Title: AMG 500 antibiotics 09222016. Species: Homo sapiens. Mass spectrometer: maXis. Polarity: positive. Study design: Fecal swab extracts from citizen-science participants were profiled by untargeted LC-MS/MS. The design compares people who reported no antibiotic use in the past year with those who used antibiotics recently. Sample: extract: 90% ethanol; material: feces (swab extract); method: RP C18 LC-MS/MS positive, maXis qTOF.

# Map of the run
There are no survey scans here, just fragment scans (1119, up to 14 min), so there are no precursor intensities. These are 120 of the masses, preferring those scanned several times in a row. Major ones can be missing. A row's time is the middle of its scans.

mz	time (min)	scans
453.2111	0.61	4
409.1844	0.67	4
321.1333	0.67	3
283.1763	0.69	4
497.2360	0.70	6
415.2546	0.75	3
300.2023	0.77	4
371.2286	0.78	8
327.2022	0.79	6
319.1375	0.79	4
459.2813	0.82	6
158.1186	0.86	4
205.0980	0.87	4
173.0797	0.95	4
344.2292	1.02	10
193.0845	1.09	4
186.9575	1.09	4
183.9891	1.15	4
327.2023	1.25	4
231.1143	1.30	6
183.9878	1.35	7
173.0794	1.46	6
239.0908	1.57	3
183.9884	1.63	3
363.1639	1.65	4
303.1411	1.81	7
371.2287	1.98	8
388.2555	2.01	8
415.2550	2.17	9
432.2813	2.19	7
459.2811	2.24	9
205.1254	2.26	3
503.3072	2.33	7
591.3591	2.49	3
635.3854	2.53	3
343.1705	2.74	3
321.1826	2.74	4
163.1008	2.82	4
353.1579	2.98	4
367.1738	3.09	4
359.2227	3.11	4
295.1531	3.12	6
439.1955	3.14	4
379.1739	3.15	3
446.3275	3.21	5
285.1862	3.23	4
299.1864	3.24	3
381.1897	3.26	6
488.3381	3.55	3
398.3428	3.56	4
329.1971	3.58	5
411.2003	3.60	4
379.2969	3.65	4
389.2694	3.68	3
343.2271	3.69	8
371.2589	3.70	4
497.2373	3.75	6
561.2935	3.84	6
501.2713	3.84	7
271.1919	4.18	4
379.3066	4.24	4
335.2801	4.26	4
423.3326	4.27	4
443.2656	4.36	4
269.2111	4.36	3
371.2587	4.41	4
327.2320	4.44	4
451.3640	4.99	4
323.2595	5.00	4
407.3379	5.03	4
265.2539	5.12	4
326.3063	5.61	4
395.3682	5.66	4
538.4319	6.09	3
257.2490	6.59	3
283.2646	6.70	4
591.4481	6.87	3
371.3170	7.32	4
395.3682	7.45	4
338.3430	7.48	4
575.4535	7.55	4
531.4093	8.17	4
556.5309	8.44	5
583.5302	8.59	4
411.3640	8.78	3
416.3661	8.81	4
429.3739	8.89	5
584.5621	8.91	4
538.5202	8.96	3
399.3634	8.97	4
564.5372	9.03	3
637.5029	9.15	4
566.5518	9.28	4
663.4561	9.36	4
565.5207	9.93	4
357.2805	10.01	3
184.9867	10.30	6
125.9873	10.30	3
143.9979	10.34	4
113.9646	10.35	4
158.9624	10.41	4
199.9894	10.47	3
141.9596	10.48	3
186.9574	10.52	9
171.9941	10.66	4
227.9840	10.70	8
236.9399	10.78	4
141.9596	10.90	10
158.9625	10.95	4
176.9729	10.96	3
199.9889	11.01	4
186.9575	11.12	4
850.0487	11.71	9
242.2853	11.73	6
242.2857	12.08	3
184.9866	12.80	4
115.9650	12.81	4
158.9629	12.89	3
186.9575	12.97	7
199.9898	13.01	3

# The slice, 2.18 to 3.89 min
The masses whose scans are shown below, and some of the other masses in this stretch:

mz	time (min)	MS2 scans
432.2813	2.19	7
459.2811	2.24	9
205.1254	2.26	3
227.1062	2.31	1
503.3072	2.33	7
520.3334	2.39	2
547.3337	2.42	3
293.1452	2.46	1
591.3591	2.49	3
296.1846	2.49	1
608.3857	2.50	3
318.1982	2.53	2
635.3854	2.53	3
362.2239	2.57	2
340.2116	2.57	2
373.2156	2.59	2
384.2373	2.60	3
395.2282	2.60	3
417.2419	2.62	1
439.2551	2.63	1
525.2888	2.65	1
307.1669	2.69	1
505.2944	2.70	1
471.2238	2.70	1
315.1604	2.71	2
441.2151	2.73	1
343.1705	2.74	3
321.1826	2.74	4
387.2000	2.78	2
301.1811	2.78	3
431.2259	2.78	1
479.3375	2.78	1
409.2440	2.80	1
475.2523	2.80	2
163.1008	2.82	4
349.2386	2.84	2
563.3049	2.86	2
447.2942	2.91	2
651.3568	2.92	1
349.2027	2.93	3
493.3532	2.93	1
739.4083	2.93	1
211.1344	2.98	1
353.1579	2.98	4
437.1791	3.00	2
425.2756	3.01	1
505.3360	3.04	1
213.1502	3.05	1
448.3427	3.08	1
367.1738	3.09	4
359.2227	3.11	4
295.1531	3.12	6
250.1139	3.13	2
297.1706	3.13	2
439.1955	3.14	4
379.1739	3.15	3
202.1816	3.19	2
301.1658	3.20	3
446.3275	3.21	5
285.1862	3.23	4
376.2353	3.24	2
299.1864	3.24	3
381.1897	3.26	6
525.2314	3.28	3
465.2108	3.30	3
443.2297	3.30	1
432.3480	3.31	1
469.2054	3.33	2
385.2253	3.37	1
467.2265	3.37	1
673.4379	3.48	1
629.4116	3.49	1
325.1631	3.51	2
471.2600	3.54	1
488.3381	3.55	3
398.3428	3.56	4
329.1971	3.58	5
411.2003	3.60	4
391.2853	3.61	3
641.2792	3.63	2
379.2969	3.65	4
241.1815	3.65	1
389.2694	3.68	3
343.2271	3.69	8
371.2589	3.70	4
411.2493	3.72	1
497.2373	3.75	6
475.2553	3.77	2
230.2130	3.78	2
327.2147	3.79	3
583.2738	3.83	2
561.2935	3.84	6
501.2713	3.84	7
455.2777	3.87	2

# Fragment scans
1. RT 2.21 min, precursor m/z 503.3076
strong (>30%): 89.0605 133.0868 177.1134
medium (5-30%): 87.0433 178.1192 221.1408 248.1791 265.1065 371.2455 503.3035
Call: Likely undecaethylene glycol, OCCOCCOCCOCCOCCOCCOCCOCCOCCOCCOCCO (C22H46O12, [M+H]+). (p = 0.90). Class: Organooxygen compounds.
Chance of each structure for C22H46O12 [M+H]+: undecaethylene glycol, OCCOCCOCCOCCOCCOCCOCCOCCOCCOCCOCCO: 90%; not listed: 10%
Peaks: m/z 89.0605 C4H9O2+ (piece *CCOCCO); m/z 133.0868 C6H13O3+ (piece *CCOCCOCCO); m/z 177.1134 C8H17O4+ (piece *CCOCCOCCOCCO); m/z 371.2455 C20H35O6+; m/z 503.3035 C22H47O12+ (precursor)

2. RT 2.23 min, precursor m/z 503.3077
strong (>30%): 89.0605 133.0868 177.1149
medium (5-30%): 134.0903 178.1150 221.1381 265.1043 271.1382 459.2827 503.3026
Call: Likely undecaethylene glycol, OCCOCCOCCOCCOCCOCCOCCOCCOCCOCCOCCO (C22H46O12, [M+H]+). This scan alone may not settle the call. (p = 0.78).
Chance of each structure for C22H46O12 [M+H]+: undecaethylene glycol, OCCOCCOCCOCCOCCOCCOCCOCCOCCOCCOCCO: 78%; not listed: 22%
Peaks: m/z 89.0605 C4H9O2+ (piece *CCOCCO); m/z 133.0868 C6H13O3+ (piece *CCOCCOCCO); m/z 459.2827 C20H43O11+ (C2H4O lost)

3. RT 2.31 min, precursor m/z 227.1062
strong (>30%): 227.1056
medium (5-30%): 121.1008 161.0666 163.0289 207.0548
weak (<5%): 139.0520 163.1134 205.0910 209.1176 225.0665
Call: Low-mass fragments fit 163.1134 C11H15O+.

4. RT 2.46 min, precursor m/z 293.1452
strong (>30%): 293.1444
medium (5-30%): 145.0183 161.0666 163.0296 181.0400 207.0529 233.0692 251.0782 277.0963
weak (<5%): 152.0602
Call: Probably not a sample metabolite as such: calcium adduct ion, CaC10H27N3O2S+. (p = 0.58)

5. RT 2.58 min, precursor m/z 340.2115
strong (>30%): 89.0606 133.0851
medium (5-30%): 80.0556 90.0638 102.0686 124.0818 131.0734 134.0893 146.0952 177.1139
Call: Tentative composition C18H30NO5+. This scan alone may not settle the call. (p = 0.73)

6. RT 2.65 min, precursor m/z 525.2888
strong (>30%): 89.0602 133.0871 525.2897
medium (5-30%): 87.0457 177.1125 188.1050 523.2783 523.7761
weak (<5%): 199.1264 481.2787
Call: Likely undecaethylene glycol, OCCOCCOCCOCCOCCOCCOCCOCCOCCOCCOCCO (C22H46O12, [M+Na]+). (p = 0.83).
Chance of each structure for C22H46O12 [M+Na]+: undecaethylene glycol, OCCOCCOCCOCCOCCOCCOCCOCCOCCOCCOCCO: 83%; not listed: 17%
Peaks: m/z 89.0602 C4H9O2+ (piece *CCOCCO); m/z 133.0871 C6H13O3+ (piece *CCOCCOCCO); m/z 177.1125 C8H17O4+ (piece *CCOCCOCCOCCO); m/z 525.2897 C22H46NaO12+ (precursor)

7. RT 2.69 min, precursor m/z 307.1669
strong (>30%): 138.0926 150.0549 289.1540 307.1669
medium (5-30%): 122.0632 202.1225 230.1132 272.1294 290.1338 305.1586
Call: Tentative composition C16H23N2O4+. This scan alone may not settle the call.

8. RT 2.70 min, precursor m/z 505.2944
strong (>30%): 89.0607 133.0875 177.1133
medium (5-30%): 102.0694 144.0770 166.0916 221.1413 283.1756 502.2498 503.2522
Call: Low-mass fragments fit 144.0770 C5H10N3O2+, 133.0875 C6H13O3+, 89.0607 C4H9O2+. Often a marker: 133.0875 (polyethylene glycol unit), 89.0607 (polyethylene glycol unit); isomers are possible.

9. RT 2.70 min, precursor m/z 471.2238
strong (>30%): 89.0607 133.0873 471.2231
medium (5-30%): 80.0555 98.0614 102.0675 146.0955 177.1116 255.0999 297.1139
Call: Low-mass fragments fit 133.0873 C6H13O3+, 89.0607 C4H9O2+. Often a marker: 133.0873 (polyethylene glycol unit), 89.0607 (polyethylene glycol unit); isomers are possible.

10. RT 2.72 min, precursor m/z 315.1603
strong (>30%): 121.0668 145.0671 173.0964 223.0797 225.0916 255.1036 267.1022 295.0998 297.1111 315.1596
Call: Ion C19H23O4+, likely [M+H]+ of C19H22O4; structure open. Some main peaks are unassigned, so the spectrum may be mixed.

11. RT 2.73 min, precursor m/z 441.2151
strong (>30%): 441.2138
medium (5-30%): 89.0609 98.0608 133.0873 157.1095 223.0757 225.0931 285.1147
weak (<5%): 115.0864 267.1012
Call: Low-mass fragments fit 157.1095 C6H13N4O+, 133.0873 C6H13O3+, 98.0608 C5H8NO+, 89.0609 C4H9O2+. Often a marker: 133.0873 (polyethylene glycol unit), 89.0609 (polyethylene glycol unit); isomers are possible. Ranked ion formulas (unconfirmed): C23H29N4O5+, score 0.17.

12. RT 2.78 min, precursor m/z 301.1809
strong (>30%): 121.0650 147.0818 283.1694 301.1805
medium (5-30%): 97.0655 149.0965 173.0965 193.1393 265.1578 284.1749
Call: Ion C19H25O3+, likely [M+H]+ of C19H24O3; structure open.

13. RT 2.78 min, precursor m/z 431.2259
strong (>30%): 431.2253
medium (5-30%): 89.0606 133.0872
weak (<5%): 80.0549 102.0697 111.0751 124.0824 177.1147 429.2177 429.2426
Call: Low-mass fragments fit 133.0872 C6H13O3+, 89.0606 C4H9O2+. Often a marker: 133.0872 (polyethylene glycol unit), 89.0606 (polyethylene glycol unit); isomers are possible.

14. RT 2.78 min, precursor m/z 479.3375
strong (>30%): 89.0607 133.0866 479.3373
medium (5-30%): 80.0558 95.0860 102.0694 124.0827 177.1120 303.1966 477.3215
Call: Tentative composition C28H47O6+. (p = 0.87).
Peaks: m/z 95.0860 C7H11+; m/z 303.1966 C19H27O3+; m/z 479.3373 C28H47O6+ (precursor)

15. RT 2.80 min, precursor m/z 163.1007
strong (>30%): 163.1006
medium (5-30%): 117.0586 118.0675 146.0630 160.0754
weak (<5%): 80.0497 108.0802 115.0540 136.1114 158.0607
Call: Mass differences fit C2H6O to 117.0586.

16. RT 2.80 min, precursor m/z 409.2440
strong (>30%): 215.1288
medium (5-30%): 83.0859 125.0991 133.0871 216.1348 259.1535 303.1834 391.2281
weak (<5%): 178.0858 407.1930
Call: Ion C19H37O9+, likely [M+H]+ of C19H36O9; structure open. This scan alone may not settle the call. (p = 0.86).
Chance of each structure for C19H36O9 [M+H]+: O=C(O)CCCCCCCC(=O)OCCOCCOCCOCCOCCO (in silico): 16%; not listed: 84%
Peaks: m/z 83.0859 C6H11+; m/z 133.0871 C6H13O3+; m/z 215.1288 C11H19O4+; m/z 303.1834 C15H27O6+

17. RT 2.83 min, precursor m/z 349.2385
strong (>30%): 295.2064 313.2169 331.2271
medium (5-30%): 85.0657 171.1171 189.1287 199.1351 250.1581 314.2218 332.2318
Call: Ion formula C21H33O4+; adduct and structure open. (p = 1.00). Class: Steroids and steroid derivatives.
Chance of each structure for C21H32O4 [M+H]+: Alfadolone, CC12CC(=O)C3C(CCC4CC(O)CCC43C)C1CCC2C(=O)CO: 26%; CC(=O)C1(O)CCC2C3CCC4CC(O)CCC4(C)C3C(=O)CC21C: 17%; 5beta-dihydrocorticosterone, CC12CC(O)C3C(CCC4CC(=O)CCC43C)C1CCC2C(=O)CO: 5%; not listed: 52%
Peaks: m/z 85.0657 C5H9O+; m/z 171.1171 C13H15+; m/z 189.1287 C13H17O+; m/z 199.1351 C11H19O3+; m/z 250.1581 C15H22O3+•; m/z 295.2064 C21H27O+ (3 H2O lost); m/z 313.2169 C21H29O2+ (2 H2O lost)

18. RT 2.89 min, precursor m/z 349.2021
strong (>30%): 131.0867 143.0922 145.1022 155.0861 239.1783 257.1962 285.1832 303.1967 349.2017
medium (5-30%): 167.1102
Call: Mass differences fit CH2O2 to 303.1967. Low-mass fragments fit 155.0861 C12H11+, 145.1022 C11H13+, 131.0867 C10H11+.

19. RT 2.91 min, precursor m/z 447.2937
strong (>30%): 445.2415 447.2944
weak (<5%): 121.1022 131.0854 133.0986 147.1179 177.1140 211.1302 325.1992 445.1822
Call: Tentative composition C21H44NaO8+. Another ion of the same compound would help confirm this.

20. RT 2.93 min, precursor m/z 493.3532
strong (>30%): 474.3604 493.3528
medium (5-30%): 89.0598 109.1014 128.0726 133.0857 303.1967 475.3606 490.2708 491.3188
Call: Tentative composition C29H49O6+.

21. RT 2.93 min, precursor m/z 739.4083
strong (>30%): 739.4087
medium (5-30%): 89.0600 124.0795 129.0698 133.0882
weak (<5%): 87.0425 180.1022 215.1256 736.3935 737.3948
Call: Low-mass fragments fit 89.0600 C4H9O2+. Often a marker: 89.0600 (polyethylene glycol unit); isomers are possible.

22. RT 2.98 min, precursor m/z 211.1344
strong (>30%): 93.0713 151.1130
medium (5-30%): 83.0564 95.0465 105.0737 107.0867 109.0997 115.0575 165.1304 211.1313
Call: Ion formula C12H19O3+; adduct and structure open. This scan alone may not settle the call.

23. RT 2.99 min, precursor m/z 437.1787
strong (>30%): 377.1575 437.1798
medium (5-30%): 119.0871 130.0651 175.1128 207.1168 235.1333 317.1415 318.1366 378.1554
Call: Ion formula C20H30NaO9+; adduct and structure open. This scan alone may not settle the call.

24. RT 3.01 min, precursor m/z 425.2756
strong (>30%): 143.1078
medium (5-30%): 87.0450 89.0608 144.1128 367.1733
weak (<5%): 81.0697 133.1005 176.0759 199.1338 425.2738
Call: Tentative composition C20H41O9+. (p = 0.55).
Chance of each structure for C20H40O9 [M+H]+: CCCCCC(=O)OCCOCCOCCOCCOCCOCCOCCO: 14%; CCOC(=O)CCCCCOCCOCCOCCOCCOCCOCCO: 4%; CCCCOCC1(OCCOCCO)COCCOCCOCCOCCOC1: 3%; not listed: 79%
Peaks: m/z 81.0697 C6H9+; m/z 87.0450 C4H7O2+; m/z 89.0608 C4H9O2+; m/z 143.1078 C8H15O2+; m/z 199.1338 C11H19O3+; m/z 425.2738 C20H41O9+ (precursor)

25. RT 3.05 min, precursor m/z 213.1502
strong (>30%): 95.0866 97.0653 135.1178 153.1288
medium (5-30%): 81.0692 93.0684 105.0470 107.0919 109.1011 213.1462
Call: Tentative composition C12H21O3+. This scan alone may not settle the call. (p = 0.84).
Peaks: m/z 95.0866 C7H11+; m/z 97.0653 C6H9O+; m/z 109.1011 C8H13+; m/z 135.1178 C10H15+ (C2H6O3 lost); m/z 153.1288 C10H17O+ (C2H4O2 lost)

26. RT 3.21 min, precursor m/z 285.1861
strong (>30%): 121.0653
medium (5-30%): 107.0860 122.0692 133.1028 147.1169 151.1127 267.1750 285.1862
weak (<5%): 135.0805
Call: Likely Androsta-1,4-Dien-3,17-Dione, CC12C=CC(=O)C=C1CCC1C2CCC2(C)C(=O)CCC12 (C19H24O2, [M+H]+). (p = 0.75).
Chance of each structure for C19H24O2 [M+H]+: Androsta-1,4-Dien-3,17-Dione, CC12C=CC(=O)C=C1CCC1C2CCC2(C)C(=O)CCC12: 75%; CC12CCC3C(CCC4=CC(=O)C=CC43C)C1CC(=O)C2: 10%; not listed: 15%
Peaks: m/z 107.0860 C8H11+; m/z 121.0653 C8H9O+; m/z 133.1028 C10H13+; m/z 135.0805 C9H11O+; m/z 147.1169 C11H15+; m/z 151.1127 C10H15O+; m/z 267.1750 C19H23O+ (H2O lost); m/z 285.1862 C19H25O2+ (precursor)

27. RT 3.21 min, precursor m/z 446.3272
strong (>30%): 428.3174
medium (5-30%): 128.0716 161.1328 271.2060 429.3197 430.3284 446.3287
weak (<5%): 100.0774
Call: Ion formula C27H44NO4+; adduct and structure open. This scan alone may not settle the call. (p = 0.95).
Peaks: m/z 128.0716 C6H10NO2+; m/z 161.1328 C12H17+; m/z 428.3174 C27H42NO3+ (H2O lost); m/z 446.3287 C27H44NO4+ (precursor)

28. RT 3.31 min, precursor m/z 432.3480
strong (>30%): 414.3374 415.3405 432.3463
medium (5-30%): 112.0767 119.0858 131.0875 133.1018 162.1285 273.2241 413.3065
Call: Low-mass fragments fit 162.1285 C11H16N+, 133.1018 C10H13+, 119.0858 C9H11+, 112.0767 C6H10NO+.

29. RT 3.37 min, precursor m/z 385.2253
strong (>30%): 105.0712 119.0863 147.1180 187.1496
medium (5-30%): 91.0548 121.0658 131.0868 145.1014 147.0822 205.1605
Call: Ion C20H33O7+, likely [M+H]+ of C20H32O7; structure open. (p = 0.89).
Peaks: m/z 91.0548 C7H7+; m/z 105.0712 C8H9+; m/z 119.0863 C9H11+; m/z 121.0658 C8H9O+; m/z 131.0868 C10H11+; m/z 145.1014 C11H13+; m/z 147.0822 C10H11O+; m/z 147.1180 C11H15+; m/z 187.1496 C14H19+; m/z 205.1605 C14H21O+

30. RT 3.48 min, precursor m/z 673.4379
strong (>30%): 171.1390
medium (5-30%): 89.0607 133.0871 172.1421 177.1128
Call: [M+H]+ of C32H64O14; best candidate, uncertain: CCCCCCCC(=O)OCCOCCOCCOCCOCCOCCOCCOCCOCCOCCOCCOCCO. (p = 0.69).
Chance of each structure for C32H64O14 [M+H]+: CCCCCCCC(=O)OCCOCCOCCOCCOCCOCCOCCOCCOCCOCCOCCOCCO: 69%; CCCCC(CC)C(=O)OCCOCCOCCOCCOCCOCCOCCOCCOCCOCCOCCOCCO: 8%; not listed: 23%
Peaks: m/z 89.0607 C4H9O2+; m/z 133.0871 C6H13O3+; m/z 171.1390 C10H19O2+; m/z 177.1128 C8H17O4+

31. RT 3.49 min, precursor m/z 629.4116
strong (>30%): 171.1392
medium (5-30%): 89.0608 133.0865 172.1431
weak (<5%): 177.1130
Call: [M+H]+ of C30H60O13; best candidate, uncertain: CCCCCCCC(=O)OCCOCCOCCOCCOCCOCCOCCOCCOCCOCCOCCO. (p = 0.68). Class: Fatty Acyls.
Chance of each structure for C30H60O13 [M+H]+: CCCCCCCC(=O)OCCOCCOCCOCCOCCOCCOCCOCCOCCOCCOCCO: 68%; CCCCC(CC)C(=O)OCCOCCOCCOCCOCCOCCOCCOCCOCCOCCOCCO: 7%; not listed: 25%
Peaks: m/z 89.0608 C4H9O2+; m/z 133.0865 C6H13O3+; m/z 171.1392 C10H19O2+; m/z 177.1130 C8H17O4+

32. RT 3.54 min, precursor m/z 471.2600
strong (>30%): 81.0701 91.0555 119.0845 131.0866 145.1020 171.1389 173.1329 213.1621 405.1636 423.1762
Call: Tentative composition C24H39O9+.

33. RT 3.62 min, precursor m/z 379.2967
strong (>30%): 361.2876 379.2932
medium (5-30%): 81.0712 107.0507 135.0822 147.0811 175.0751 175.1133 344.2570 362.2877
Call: Tentative composition C22H39N2O3+. (p = 0.83).
Peaks: m/z 81.0712 C6H9+; m/z 107.0507 C7H7O+; m/z 135.0822 C9H11O+; m/z 147.0811 C10H11O+; m/z 175.1133 C12H15O+; m/z 361.2876 C22H37N2O2+ (H2O lost)

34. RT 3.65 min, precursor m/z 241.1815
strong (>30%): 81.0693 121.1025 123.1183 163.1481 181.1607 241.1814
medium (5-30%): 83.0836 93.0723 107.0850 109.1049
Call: Ion formula C14H25O3+; adduct and structure open. This scan alone may not settle the call.

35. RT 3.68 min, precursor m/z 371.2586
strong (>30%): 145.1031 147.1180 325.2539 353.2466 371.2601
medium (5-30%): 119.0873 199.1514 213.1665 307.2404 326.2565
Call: Ion C24H35O3+, likely [M+H-H2O]+ of C24H36O4; structure open. This scan alone may not settle the call. (p = 0.76).
Chance of each structure: 3,12-Diketocholanic acid, CC(CCC(=O)O)C1CCC2C3CCC4CC(=O)CCC4(C)C3CC(=O)C12C as [M+H-H2O]+: 32%; 7,12-Dioxo-5beta-cholan-24-oic acid, CC(CCC(=O)O)C1CCC2C3C(=O)CC4CCCCC4(C)C3CC(=O)C12C as [M+H-H2O]+: 4%; 3-alpha-7-beta-12-keto, CC(CCC(=O)O)C1CCC2C3C(O)CC4CC(O)CCC4(C)C3CC(=O)C12C as [M+H-2H2O]+: 3%; not listed: 61%
Peaks: m/z 145.1031 C11H13+; m/z 147.1180 C11H15+; m/z 325.2539 C23H33O+ (CH2O2 lost); m/z 371.2601 C24H35O3+ (precursor)

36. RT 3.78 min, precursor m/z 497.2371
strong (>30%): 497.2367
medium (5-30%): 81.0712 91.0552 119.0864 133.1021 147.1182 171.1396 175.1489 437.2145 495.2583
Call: Tentative composition C23H38NaO10+. (p = 0.68).
Peaks: m/z 81.0712 C6H9+; m/z 91.0552 C7H7+; m/z 119.0864 C9H11+; m/z 133.1021 C10H13+; m/z 147.1182 C11H15+; m/z 171.1396 C10H19O2+; m/z 175.1489 C13H19+; m/z 497.2367 C23H38NaO10+ (precursor)

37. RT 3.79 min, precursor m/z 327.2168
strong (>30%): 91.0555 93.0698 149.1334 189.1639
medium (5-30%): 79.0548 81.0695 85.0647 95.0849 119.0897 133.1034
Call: Tentative composition C18H31O5+. Another ion of the same compound would help confirm this. (p = 0.63).
Peaks: m/z 79.0548 C6H7+; m/z 81.0695 C6H9+; m/z 85.0647 C5H9O+; m/z 91.0555 C7H7+; m/z 93.0698 C7H9+; m/z 149.1334 C11H17+

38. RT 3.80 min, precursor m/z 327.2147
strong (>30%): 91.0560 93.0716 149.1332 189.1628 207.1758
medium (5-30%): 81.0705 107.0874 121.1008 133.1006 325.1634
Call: Ion C16H32NaO5+, likely [M+Na]+ of C16H32O5; structure open. Another ion of the same compound would help confirm this. (p = 0.84).
Peaks: m/z 81.0705 C6H9+; m/z 149.1332 C11H17+; m/z 207.1758 C14H23O+

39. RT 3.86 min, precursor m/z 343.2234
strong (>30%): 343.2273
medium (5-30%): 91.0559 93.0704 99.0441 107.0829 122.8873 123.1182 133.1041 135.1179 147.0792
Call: Low-mass fragments fit 135.1179 C10H15+, 123.1182 C9H15+, 93.0704 C7H9+. Ranked ion formulas (unconfirmed): C17H31N2O5+, score 0.32.

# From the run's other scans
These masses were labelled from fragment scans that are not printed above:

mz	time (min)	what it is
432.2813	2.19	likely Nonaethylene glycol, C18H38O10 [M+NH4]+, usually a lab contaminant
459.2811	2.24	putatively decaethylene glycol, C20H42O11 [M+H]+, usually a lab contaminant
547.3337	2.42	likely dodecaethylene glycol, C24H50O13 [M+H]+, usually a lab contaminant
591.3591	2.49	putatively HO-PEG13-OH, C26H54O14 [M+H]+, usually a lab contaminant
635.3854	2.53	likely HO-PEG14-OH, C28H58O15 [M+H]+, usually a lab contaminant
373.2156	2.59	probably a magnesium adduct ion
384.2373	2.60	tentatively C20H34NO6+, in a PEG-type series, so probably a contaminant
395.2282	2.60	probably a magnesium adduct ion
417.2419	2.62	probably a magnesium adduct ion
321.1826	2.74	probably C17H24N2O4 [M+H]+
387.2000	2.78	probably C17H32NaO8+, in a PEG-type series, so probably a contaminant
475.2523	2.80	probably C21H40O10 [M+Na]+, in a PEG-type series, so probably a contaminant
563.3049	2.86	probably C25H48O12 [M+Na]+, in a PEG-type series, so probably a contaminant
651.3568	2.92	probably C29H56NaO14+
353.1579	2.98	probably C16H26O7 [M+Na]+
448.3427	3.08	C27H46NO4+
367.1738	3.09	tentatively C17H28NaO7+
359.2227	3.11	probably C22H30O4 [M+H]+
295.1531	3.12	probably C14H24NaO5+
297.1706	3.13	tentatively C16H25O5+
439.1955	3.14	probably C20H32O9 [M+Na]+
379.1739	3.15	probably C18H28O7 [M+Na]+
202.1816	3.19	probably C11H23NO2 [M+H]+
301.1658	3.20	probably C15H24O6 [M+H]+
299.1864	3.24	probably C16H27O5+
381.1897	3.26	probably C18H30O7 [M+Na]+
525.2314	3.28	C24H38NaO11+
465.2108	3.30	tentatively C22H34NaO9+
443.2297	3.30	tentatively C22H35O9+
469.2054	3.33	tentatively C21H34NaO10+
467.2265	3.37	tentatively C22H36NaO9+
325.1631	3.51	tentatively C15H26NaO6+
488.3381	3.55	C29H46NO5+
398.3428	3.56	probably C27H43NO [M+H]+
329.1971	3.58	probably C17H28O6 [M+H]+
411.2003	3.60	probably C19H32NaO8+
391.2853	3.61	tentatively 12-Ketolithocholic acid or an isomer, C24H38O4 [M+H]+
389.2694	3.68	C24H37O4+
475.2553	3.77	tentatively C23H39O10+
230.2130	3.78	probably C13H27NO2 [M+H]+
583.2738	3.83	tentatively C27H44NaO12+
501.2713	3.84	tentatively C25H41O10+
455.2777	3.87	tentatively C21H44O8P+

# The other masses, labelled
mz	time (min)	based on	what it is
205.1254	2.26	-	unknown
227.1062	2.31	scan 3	unknown
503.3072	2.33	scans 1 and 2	likely undecaethylene glycol, C22H46O12 [M+H]+, usually a lab contaminant
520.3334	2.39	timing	probably [M+NH4]+ of the molecule that gives 503.3072 (likely undecaethylene glycol), usually a lab contaminant
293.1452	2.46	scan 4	probably a calcium adduct ion
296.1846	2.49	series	likely a PEG-type polymer or detergent, one of a series with steps of C2H4O
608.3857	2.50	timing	probably [M+NH4]+ of the molecule that gives 591.3591 (putatively HO-PEG13-OH), usually a lab contaminant
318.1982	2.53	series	likely a PEG-type polymer or detergent, one of a series with steps of C2H4O
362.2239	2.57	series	likely a PEG-type polymer or detergent, one of a series with steps of C2H4O
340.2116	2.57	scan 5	tentatively C18H30NO5+, in a PEG-type series, so probably a contaminant
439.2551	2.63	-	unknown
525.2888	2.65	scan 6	likely undecaethylene glycol, C22H46O12 [M+Na]+, usually a lab contaminant
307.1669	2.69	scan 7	tentatively C16H23N2O4+
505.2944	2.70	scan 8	unknown
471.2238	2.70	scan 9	unknown
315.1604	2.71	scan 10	probably C19H22O4 [M+H]+ (the spectrum may be mixed)
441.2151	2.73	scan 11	unknown
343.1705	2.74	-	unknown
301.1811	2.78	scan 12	probably C19H24O3 [M+H]+
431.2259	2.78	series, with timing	probably [M+Na]+ of the molecule that gives 409.2440 (C19H36O9)
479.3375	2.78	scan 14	tentatively C28H47O6+
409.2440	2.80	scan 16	probably C19H36O9 [M+H]+
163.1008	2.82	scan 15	unknown
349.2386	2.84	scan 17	C21H33O4+
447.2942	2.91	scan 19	tentatively C21H44NaO8+
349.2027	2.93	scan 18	unknown
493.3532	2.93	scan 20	tentatively C29H49O6+
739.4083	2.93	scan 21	unknown
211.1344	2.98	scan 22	probably C12H19O3+
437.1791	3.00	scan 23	probably C20H30NaO9+
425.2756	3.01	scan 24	tentatively C20H41O9+
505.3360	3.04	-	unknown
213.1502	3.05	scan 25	tentatively C12H21O3+
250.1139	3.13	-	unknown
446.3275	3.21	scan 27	probably C27H44NO4+
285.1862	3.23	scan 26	likely Androsta-1,4-Dien-3,17-Dione, C19H24O2 [M+H]+
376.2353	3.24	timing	probably [M+NH4]+ of the molecule that gives 381.1897 (C18H30O7)
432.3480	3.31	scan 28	unknown
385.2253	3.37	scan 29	probably C20H32O7 [M+H]+
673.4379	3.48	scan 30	tentatively CCCCCCCC(=O)OCCOCCOCCOCCOCCOCCOCCOCCOCCOCCOCCOCCO, C32H64O14 [M+H]+, usually a lab contaminant
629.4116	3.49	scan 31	tentatively CCCCCCCC(=O)OCCOCCOCCOCCOCCOCCOCCOCCOCCOCCOCCO, C30H60O13 [M+H]+, usually a lab contaminant
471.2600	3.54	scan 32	tentatively C24H39O9+
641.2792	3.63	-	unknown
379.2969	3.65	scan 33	tentatively C22H39N2O3+
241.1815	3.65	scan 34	probably C14H25O3+
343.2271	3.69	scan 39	unknown
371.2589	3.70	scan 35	probably C24H36O4 [M+H-H2O]+
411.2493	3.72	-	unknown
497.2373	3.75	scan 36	tentatively C23H38NaO10+
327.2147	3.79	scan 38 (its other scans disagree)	probably C16H32O5 [M+Na]+
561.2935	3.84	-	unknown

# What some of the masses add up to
- At 2.33 min, 2 masses probably come from one molecule, likely undecaethylene glycol (C22H46O12), usually a lab contaminant: 503.3072 [M+H]+ and 520.3334 [M+NH4]+.
- At 2.49 min, 2 masses probably come from one molecule, putatively HO-PEG13-OH (C26H54O14), usually a lab contaminant: 591.3591 [M+H]+ and 608.3857 [M+NH4]+.
- At 2.80 min, 2 masses probably come from one molecule, C19H36O9: 409.2440 [M+H]+ and 431.2259 [M+Na]+.
- At 3.26 min, 2 masses probably come from one molecule, C18H30O7: 381.1897 [M+Na]+ and 376.2353 [M+NH4]+.